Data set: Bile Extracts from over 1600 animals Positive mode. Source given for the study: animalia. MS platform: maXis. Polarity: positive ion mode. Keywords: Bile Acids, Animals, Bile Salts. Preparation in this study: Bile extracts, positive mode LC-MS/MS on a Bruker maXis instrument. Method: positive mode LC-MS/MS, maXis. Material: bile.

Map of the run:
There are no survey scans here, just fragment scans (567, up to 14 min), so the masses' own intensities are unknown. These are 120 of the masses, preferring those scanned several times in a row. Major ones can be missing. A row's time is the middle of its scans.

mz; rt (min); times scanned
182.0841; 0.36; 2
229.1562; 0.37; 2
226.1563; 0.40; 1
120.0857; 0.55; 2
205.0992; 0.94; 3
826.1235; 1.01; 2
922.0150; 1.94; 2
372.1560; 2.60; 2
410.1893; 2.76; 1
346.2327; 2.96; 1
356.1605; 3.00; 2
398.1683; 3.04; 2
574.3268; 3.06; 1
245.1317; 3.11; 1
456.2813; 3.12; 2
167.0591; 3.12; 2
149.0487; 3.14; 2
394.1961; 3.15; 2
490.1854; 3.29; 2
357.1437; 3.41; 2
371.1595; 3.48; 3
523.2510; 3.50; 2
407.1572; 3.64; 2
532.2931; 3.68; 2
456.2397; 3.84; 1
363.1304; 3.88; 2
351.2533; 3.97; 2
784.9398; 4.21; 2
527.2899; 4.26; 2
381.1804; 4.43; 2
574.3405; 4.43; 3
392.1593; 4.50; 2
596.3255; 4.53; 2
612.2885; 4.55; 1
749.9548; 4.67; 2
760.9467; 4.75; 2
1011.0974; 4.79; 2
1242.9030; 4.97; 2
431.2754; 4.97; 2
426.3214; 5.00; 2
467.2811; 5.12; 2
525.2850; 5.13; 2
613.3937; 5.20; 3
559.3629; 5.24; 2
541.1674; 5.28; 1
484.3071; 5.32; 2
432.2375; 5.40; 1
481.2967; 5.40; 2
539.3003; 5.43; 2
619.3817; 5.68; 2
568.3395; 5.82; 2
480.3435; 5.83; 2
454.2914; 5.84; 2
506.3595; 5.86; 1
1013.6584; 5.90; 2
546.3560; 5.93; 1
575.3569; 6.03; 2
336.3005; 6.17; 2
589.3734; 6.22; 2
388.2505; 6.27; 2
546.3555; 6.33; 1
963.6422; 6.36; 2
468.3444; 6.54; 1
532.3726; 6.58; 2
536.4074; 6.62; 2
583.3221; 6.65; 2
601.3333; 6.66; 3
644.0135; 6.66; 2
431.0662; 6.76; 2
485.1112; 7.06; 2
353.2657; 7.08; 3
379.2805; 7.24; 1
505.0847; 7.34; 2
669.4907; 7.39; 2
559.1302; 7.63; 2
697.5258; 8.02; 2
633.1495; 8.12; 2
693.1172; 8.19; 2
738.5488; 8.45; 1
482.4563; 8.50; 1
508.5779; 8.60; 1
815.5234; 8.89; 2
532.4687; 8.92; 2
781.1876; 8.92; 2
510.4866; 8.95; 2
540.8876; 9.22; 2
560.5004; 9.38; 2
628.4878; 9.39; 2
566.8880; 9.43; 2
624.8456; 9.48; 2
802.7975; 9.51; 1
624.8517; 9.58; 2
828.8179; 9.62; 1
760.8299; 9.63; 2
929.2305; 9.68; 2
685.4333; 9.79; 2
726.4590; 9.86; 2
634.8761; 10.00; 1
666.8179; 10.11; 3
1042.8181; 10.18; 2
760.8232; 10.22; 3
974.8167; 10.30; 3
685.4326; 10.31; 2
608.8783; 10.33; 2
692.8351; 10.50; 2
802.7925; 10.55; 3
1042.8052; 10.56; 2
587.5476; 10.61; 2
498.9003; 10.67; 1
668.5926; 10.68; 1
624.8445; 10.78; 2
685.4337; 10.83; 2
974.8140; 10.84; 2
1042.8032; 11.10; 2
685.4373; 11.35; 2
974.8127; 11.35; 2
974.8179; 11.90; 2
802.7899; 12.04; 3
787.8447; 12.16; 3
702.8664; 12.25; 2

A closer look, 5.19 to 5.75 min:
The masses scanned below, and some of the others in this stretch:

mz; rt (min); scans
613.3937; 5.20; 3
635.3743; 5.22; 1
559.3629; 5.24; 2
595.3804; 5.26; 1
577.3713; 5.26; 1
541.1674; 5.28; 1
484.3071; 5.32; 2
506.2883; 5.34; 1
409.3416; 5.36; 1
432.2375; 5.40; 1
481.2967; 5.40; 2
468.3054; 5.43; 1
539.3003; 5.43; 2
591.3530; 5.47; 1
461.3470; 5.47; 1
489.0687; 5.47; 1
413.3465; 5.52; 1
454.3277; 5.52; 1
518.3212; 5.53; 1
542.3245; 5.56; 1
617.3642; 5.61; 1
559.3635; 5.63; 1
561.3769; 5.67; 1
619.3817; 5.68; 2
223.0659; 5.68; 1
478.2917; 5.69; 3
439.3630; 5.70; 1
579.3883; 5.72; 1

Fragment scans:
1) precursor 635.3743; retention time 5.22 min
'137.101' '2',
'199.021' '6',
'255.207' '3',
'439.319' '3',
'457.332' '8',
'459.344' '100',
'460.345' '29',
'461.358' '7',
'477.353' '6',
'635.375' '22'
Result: C33H56NaO10+; most likely C33H56O10 as [M+Na]+. No structure assigned. Class: Steroids and steroid derivatives.
Structure candidates for C33H56O10 [M+Na]+, most likely first:
  cholestane-3,7,12,25-tetrol-3-glucuronide, CC(CCCC(C)(C)O)C1CCC2C3C(O)CC4CC(OC5OC(C(=O)O)C(O)C(O)C5O)CCC4(C)C3CC(O)C12C 0.17
  CC(C)CC(CC(C)C1CCC2C3C(O)CC4CC(O)CCC4(C)C3CC(O)C12C)OC1OC(C(=O)O)C(O)C(O)C1O 0.03
  not listed 0.80
Fragment ions:
  m/z 199.021 C6H8NaO6+
  m/z 459.344 C27H48NaO4+
  m/z 635.375 C33H56NaO10+ precursor

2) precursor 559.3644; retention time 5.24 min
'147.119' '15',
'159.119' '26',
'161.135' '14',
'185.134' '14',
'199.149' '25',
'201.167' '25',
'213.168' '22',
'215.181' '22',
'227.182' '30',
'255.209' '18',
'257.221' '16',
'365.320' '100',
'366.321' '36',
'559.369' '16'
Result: Formula: undetermined. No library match.

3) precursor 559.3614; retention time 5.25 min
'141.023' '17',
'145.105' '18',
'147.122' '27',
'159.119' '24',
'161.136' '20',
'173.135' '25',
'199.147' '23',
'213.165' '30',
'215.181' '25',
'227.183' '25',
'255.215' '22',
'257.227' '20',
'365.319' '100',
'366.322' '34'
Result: Ion formula probably C33H51O7+.

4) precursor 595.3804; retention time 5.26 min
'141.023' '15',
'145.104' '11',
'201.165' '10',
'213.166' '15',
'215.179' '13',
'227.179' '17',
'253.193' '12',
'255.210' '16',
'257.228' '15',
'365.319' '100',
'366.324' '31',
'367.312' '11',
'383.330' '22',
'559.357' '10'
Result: Ion formula probably C33H55O9+. Class: Steroids and steroid derivatives.
Structure candidates for C33H56O10 [M+H-H2O]+, most likely first:
  cholestane-3,7,12,25-tetrol-3-glucuronide, CC(CCCC(C)(C)O)C1CCC2C3C(O)CC4CC(OC5OC(C(=O)O)C(O)C(O)C5O)CCC4(C)C3CC(O)C12C 0.29
  CC(C)CC(CC(C)C1CCC2C3C(O)CC4CC(O)CCC4(C)C3CC(O)C12C)OC1OC(C(=O)O)C(O)C(O)C1O 0.04
  not listed 0.67
Fragment ions:
  m/z 201.165 C15H21+
  m/z 215.179 C16H23+
  m/z 227.179 C17H23+
  m/z 253.193 C19H25+
  m/z 255.210 C19H27+
  m/z 257.228 C19H29+
  m/z 365.319 C27H41+
  m/z 383.330 C27H43O+
  m/z 559.357 C33H51O7+ (2 H2O lost)

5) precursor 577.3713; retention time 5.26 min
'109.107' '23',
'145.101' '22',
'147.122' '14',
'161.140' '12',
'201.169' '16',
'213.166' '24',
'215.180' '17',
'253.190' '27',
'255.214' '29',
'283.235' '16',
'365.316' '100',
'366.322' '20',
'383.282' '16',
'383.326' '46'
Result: Ion formula probably C33H53O8+. A better scan would help confirm this. Some main peaks are unassigned, so the spectrum may be mixed.

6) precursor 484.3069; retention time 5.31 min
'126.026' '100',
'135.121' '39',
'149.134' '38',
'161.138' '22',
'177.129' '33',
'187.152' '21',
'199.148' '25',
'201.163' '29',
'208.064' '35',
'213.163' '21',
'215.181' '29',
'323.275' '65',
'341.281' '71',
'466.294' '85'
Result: Tentatively Taurolithocholic acid, CC(CCC(=O)NCCS(=O)(=O)O)C1CCC2C3CCC4CC(O)CCC4(C)C3CCC12C (C26H45NO5S, [M+H]+). Class: Steroids and steroid derivatives.
Structure candidates for C26H45NO5S [M+H]+, most likely first:
  Taurolithocholic acid, CC(CCC(=O)NCCS(=O)(=O)O)C1CCC2C3CCC4CC(O)CCC4(C)C3CCC12C 0.56
  CC(CCC(=O)NCCS(=O)(=O)O)C1CCC2C3CCC4CC(O)CCC4(C)C3CC(C)C12 0.04
  not listed 0.40
Fragment ions:
  m/z 177.129 C12H17O+
  m/z 187.152 C11H23S+
  m/z 199.148 C15H19+
  m/z 201.163 C15H21+
  m/z 208.064 C7H14NO4S+
  m/z 213.163 C16H21+
  m/z 341.281 C24H37O+
  m/z 466.294 C26H44NO4S+ (H2O lost)

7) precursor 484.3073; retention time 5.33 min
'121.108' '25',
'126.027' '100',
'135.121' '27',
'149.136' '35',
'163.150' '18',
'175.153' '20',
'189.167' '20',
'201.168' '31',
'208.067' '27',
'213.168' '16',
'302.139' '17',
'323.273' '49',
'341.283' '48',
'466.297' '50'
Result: Tentatively Taurolithocholic acid, CC(CCC(=O)NCCS(=O)(=O)O)C1CCC2C3CCC4CC(O)CCC4(C)C3CCC12C (C26H45NO5S, [M+H]+). Class: Steroids and steroid derivatives.
Structure candidates for C26H45NO5S [M+H]+, most likely first:
  Taurolithocholic acid, CC(CCC(=O)NCCS(=O)(=O)O)C1CCC2C3CCC4CC(O)CCC4(C)C3CCC12C 0.56
  CC(CCC(=O)NCCS(=O)(=O)O)C1CCC2C3CCC4CC(O)CCC4(C)C3CC(C)C12 0.04
  not listed 0.40
Fragment ions:
  m/z 175.153 C10H23S+
  m/z 189.167 C11H25S+
  m/z 201.168 C12H25S+
  m/z 213.168 C13H25S+
  m/z 302.139 C14H24NO4S+
  m/z 323.273 C24H35+
  m/z 341.283 C24H37O+
  m/z 466.297 C26H44NO4S+ (H2O lost)

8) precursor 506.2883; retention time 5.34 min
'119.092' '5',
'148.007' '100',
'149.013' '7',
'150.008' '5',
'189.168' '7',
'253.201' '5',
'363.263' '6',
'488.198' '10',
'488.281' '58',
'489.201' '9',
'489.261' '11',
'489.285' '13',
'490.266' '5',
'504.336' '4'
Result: Elutes with scan 6, and the two masses fit one molecule, C26H45NO5S, as [M+H]+ there and [M+Na]+ here. So this ion is probably C26H45NNaO5S+.
Structure candidates for C26H45NO5S [M+Na]+, most likely first:
  CC(CCC(=O)NCCS(=O)(=O)O)C1CCC2C3C(O)CC4CCCCC4(C)C3CCC12C 0.08
  CC(CCC(=O)NCCS(=O)(=O)O)C1CCC2C3CCC4CC(O)CCC4(C)C3CC(C)C12 0.04
  not listed 0.88
Fragment ions:
  m/z 148.007 C4H6NO3S+
  m/z 189.168 C11H25S+
  m/z 488.281 C26H43NNaO4S+ (H2O lost)
  m/z 489.261 C26H42NaO5S+ (NH3 lost)

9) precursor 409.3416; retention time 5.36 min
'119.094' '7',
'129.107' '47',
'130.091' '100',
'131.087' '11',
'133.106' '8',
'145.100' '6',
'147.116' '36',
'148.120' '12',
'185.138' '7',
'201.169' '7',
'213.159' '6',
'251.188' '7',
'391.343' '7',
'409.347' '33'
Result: The ion is C24H45N2O3+. Some main peaks are unassigned, so the spectrum may be mixed.

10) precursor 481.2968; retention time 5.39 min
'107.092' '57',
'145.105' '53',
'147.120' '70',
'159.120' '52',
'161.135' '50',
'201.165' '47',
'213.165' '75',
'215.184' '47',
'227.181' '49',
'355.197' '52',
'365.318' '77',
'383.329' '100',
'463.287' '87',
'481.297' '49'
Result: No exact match. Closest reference: a known compound, CC(CCCC(C)(O)COS(=O)(=O)O)C1CCC2C3C(O)CC4CC(O)CCC4(C)C3CC(O)C12C ([M+H-2H2O]+ 497.2931), shifted by -15.9949 (-O). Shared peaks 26, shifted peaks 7. That gives C27H45O5S+. The link is tentative.
Fragment ions:
  m/z 145.105 C8H17S+
  m/z 147.120 C8H19S+
  m/z 159.120 C9H19S+
  m/z 161.135 C9H21S+
  m/z 215.184 C13H27S+
  m/z 383.329 C27H43O+ (H2O4S lost)
  m/z 463.287 C27H43O4S+ (H2O lost)
  m/z 481.297 C27H45O5S+ precursor

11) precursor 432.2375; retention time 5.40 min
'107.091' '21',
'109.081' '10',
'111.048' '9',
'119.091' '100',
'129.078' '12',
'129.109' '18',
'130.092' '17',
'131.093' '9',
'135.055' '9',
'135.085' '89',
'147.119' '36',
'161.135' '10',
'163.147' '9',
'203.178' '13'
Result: The ion is C24H34NO6+. A better scan would help confirm this. Some main peaks are unassigned, so the spectrum may be mixed.

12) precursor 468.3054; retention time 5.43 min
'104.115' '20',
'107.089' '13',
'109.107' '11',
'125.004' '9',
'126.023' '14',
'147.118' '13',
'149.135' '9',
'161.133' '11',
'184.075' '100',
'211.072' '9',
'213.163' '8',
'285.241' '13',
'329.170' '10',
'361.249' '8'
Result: Ion formula probably C22H47NO7P+. Class: Glycerophospholipids.
Fragment ions:
  m/z 147.118 C11H15+
  m/z 161.133 C12H17+
  m/z 184.075 C12H10NO+
  m/z 211.072 C7H16O5P+
  m/z 213.163 C16H21+
  m/z 285.241 C17H33O3+
  m/z 329.170 C13H30O7P+
  m/z 361.249 C19H38O4P+

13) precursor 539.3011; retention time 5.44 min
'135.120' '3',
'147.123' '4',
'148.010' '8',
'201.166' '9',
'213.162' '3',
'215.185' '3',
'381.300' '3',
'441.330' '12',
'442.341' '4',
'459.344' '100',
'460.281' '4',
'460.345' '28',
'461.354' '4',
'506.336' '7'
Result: C27H48NaO7S+; most likely C27H48O7S as [M+Na]+. No structure assigned. Class: Steroids and steroid derivatives.
Fragment ions:
  m/z 201.166 C12H25S+
  m/z 441.330 C27H46NaO3+ (H2O4S lost)
  m/z 459.344 C27H48NaO4+ (SO3 lost)

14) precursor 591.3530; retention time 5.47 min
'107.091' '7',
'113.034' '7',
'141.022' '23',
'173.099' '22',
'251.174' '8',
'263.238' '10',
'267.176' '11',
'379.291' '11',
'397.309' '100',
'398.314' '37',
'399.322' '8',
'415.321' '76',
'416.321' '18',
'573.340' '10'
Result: Ion formula probably C33H51O9+.
Fragment ions:
  m/z 263.238 C18H31O+
  m/z 267.176 C19H23O+
  m/z 397.309 C27H41O2+
  m/z 399.322 C27H43O2+
  m/z 415.321 C27H43O3+
  m/z 573.340 C33H49O8+ (H2O lost)

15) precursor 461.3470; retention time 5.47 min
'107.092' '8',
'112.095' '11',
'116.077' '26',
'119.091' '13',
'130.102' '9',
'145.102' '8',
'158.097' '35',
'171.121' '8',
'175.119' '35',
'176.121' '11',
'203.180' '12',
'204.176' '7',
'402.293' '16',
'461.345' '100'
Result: A weak lead: FA 20:4 amide of arginine, C26H44N4O3, [M+H]+.
Fragment ions:
  m/z 145.102 C11H13+
  m/z 158.097 C11H12N+
  m/z 175.119 C6H15N4O2+
  m/z 203.180 C15H23+
  m/z 204.176 C14H22N+
  m/z 461.345 C26H45N4O3+ precursor

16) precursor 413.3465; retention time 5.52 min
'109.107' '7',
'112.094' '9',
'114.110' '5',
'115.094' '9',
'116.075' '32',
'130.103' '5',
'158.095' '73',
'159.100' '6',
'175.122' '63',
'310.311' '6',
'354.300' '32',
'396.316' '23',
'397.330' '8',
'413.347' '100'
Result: [M+H]+ of C22H44N4O3; probably C16:0 N-Acyl Arginine, CCCCCCCCCCCCCCCC(=O)NC(CCCN=C(N)N)C(=O)O or a near isomer. Class: Carboxylic acids and derivatives. A better scan would help confirm this.
Structure candidates for C22H44N4O3 [M+H]+, most likely first:
  C16:0 N-Acyl Arginine, CCCCCCCCCCCCCCCC(=O)NC(CCCN=C(N)N)C(=O)O 0.30
  not listed 0.70
Fragment ions:
  m/z 158.095 C11H12N+
  m/z 175.122 C11H15N2+
  m/z 310.311 C20H40NO+
  m/z 354.300 C21H40NO3+ (CH5N3 lost)
  m/z 413.347 C22H45N4O3+ precursor

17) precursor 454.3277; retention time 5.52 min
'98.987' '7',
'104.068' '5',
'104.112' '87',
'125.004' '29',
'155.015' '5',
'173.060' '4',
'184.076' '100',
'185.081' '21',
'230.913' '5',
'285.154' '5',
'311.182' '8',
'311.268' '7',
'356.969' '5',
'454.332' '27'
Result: The ion is C22H49NO6P+. A better scan would help confirm this.

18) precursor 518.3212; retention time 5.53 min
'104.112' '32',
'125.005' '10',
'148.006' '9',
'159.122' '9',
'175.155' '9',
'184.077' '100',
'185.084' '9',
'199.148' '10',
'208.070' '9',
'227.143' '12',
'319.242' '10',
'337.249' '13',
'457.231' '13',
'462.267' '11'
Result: Ion formula probably C26H49NO7P+. Class: Glycerophospholipids.
Fragment ions:
  m/z 184.077 C12H10NO+
  m/z 199.148 C15H19+
  m/z 227.143 C16H19O+

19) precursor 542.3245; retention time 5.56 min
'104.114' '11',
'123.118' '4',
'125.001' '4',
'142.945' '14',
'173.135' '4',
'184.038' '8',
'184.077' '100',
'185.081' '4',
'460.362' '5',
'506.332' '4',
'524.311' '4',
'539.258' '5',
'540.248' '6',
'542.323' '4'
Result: A weak lead: LPC 20:5, C28H48NO7P, [M+H]+.
Fragment ions:
  m/z 123.118 C9H15+
  m/z 184.077 C12H10NO+
  m/z 524.311 C28H47NO6P+ (H2O lost)
  m/z 542.323 C28H49NO7P+ precursor

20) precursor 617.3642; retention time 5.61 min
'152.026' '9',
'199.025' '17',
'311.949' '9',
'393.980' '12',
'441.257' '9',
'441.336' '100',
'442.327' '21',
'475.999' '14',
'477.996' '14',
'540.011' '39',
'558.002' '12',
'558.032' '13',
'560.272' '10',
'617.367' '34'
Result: Ion formula probably C33H54NaO9+. A better scan would help confirm this.
Fragment ions:
  m/z 199.025 C8H7O6+
  m/z 441.257 C25H38NaO5+
  m/z 617.367 C33H54NaO9+ precursor

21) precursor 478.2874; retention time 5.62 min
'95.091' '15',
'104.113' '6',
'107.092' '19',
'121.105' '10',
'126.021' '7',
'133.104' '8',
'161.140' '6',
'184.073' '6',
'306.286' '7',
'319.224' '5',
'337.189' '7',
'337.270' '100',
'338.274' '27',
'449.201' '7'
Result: Ion formula probably C23H45NO7P+.

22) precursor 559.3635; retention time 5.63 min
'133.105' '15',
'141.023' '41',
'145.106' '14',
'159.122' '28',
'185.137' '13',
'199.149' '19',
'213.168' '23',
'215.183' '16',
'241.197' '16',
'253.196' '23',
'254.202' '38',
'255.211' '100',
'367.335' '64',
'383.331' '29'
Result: Ion formula probably C33H51O7+. A better scan would help confirm this.
Fragment ions:
  m/z 199.149 C15H19+
  m/z 253.196 C19H25+
  m/z 255.211 C19H27+
  m/z 367.335 C27H43+
  m/z 383.331 C27H43O+

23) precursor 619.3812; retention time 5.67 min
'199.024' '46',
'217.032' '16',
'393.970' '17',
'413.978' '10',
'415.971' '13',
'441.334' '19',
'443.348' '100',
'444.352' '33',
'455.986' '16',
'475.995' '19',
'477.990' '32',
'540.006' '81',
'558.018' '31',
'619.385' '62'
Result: Ion formula probably C33H56NaO9+. Some main peaks are unassigned, so the spectrum may be mixed.

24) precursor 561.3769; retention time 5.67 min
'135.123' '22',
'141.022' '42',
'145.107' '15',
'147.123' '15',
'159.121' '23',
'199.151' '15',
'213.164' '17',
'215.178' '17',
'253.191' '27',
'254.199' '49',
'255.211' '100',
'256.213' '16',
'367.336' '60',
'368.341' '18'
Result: Ion formula probably C33H53O7+. A better scan would help confirm this. Some main peaks are unassigned, so the spectrum may be mixed.

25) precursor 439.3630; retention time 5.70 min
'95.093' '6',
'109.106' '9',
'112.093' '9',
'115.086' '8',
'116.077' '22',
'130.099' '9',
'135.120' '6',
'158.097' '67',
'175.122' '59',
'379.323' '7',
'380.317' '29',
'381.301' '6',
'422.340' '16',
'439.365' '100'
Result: A weak lead: FA 18:1 amide of arginine, C24H46N4O3, [M+H]+.
Fragment ions:
  m/z 115.086 C5H11N2O+
  m/z 158.097 C11H12N+
  m/z 175.122 C11H15N2+
  m/z 380.317 C23H42NO3+ (CH5N3 lost)
  m/z 422.340 C24H44N3O3+ (NH3 lost)
  m/z 439.365 C24H47N4O3+ precursor

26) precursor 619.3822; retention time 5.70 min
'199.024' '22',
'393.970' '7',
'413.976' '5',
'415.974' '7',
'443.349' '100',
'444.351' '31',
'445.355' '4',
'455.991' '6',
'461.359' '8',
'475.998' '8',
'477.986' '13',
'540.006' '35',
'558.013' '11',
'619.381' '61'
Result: Ion formula probably C33H56NaO9+.
Fragment ions:
  m/z 199.024 C8H7O6+
  m/z 443.349 C27H48NaO3+
  m/z 619.381 C33H56NaO9+ precursor

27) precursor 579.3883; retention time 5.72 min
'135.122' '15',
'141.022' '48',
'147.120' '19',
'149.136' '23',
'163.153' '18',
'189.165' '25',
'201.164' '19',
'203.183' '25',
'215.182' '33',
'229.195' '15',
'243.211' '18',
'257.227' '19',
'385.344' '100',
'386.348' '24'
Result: The ion is C33H55O8+. A better scan would help confirm this. Some main peaks are unassigned, so the spectrum may be mixed.

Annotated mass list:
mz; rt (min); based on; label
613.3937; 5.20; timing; probably [M+H]+ of the molecule that gives 635.3743 (C33H56O10)
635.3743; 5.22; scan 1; probably C33H56O10 [M+Na]+
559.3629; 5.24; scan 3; tentatively C33H51O7+
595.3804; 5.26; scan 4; tentatively C33H55O9+
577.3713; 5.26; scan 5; tentatively C33H53O8+ (the spectrum may be mixed)
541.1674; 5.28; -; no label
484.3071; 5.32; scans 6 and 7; tentatively Taurolithocholic acid, C26H45NO5S [M+H]+
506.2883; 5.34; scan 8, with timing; probably [M+Na]+ of the molecule that gives 484.3071 (tentatively Taurolithocholic acid)
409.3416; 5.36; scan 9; probably C24H45N2O3+ (the spectrum may be mixed)
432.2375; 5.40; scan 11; probably C24H34NO6+ (the spectrum may be mixed)
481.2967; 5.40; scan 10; C27H45O5S+
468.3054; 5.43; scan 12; tentatively C22H47NO7P+
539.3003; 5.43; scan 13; probably C27H48O7S [M+Na]+
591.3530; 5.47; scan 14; tentatively C33H51O9+
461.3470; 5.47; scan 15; tentatively FA 20:4 amide of arginine, C26H44N4O3 [M+H]+
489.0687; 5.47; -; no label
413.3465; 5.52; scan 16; likely C16:0 N-Acyl Arginine or an isomer, C22H44N4O3 [M+H]+
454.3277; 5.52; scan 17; probably C22H49NO6P+
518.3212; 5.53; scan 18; tentatively C26H49NO7P+
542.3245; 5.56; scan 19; tentatively LPC 20:5, C28H48NO7P [M+H]+
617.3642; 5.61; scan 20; tentatively C33H54NaO9+
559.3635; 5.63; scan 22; tentatively C33H51O7+
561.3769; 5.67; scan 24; tentatively C33H53O7+ (the spectrum may be mixed)
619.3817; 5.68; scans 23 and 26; tentatively C33H56NaO9+ (the spectrum may be mixed)
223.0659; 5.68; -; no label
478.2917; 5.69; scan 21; tentatively C23H45NO7P+
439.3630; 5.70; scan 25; tentatively FA 18:1 amide of arginine, C24H46N4O3 [M+H]+
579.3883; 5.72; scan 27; probably C33H55O8+ (the spectrum may be mixed)

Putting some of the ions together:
- At 5.22 min, 2 masses probably come from one molecule, C33H56O10: 635.3743 [M+Na]+ and 613.3937 [M+H]+.
- At 5.32 min, 2 masses probably come from one molecule, tentatively Taurolithocholic acid (C26H45NO5S): 484.3071 [M+H]+ and 506.2883 [M+Na]+.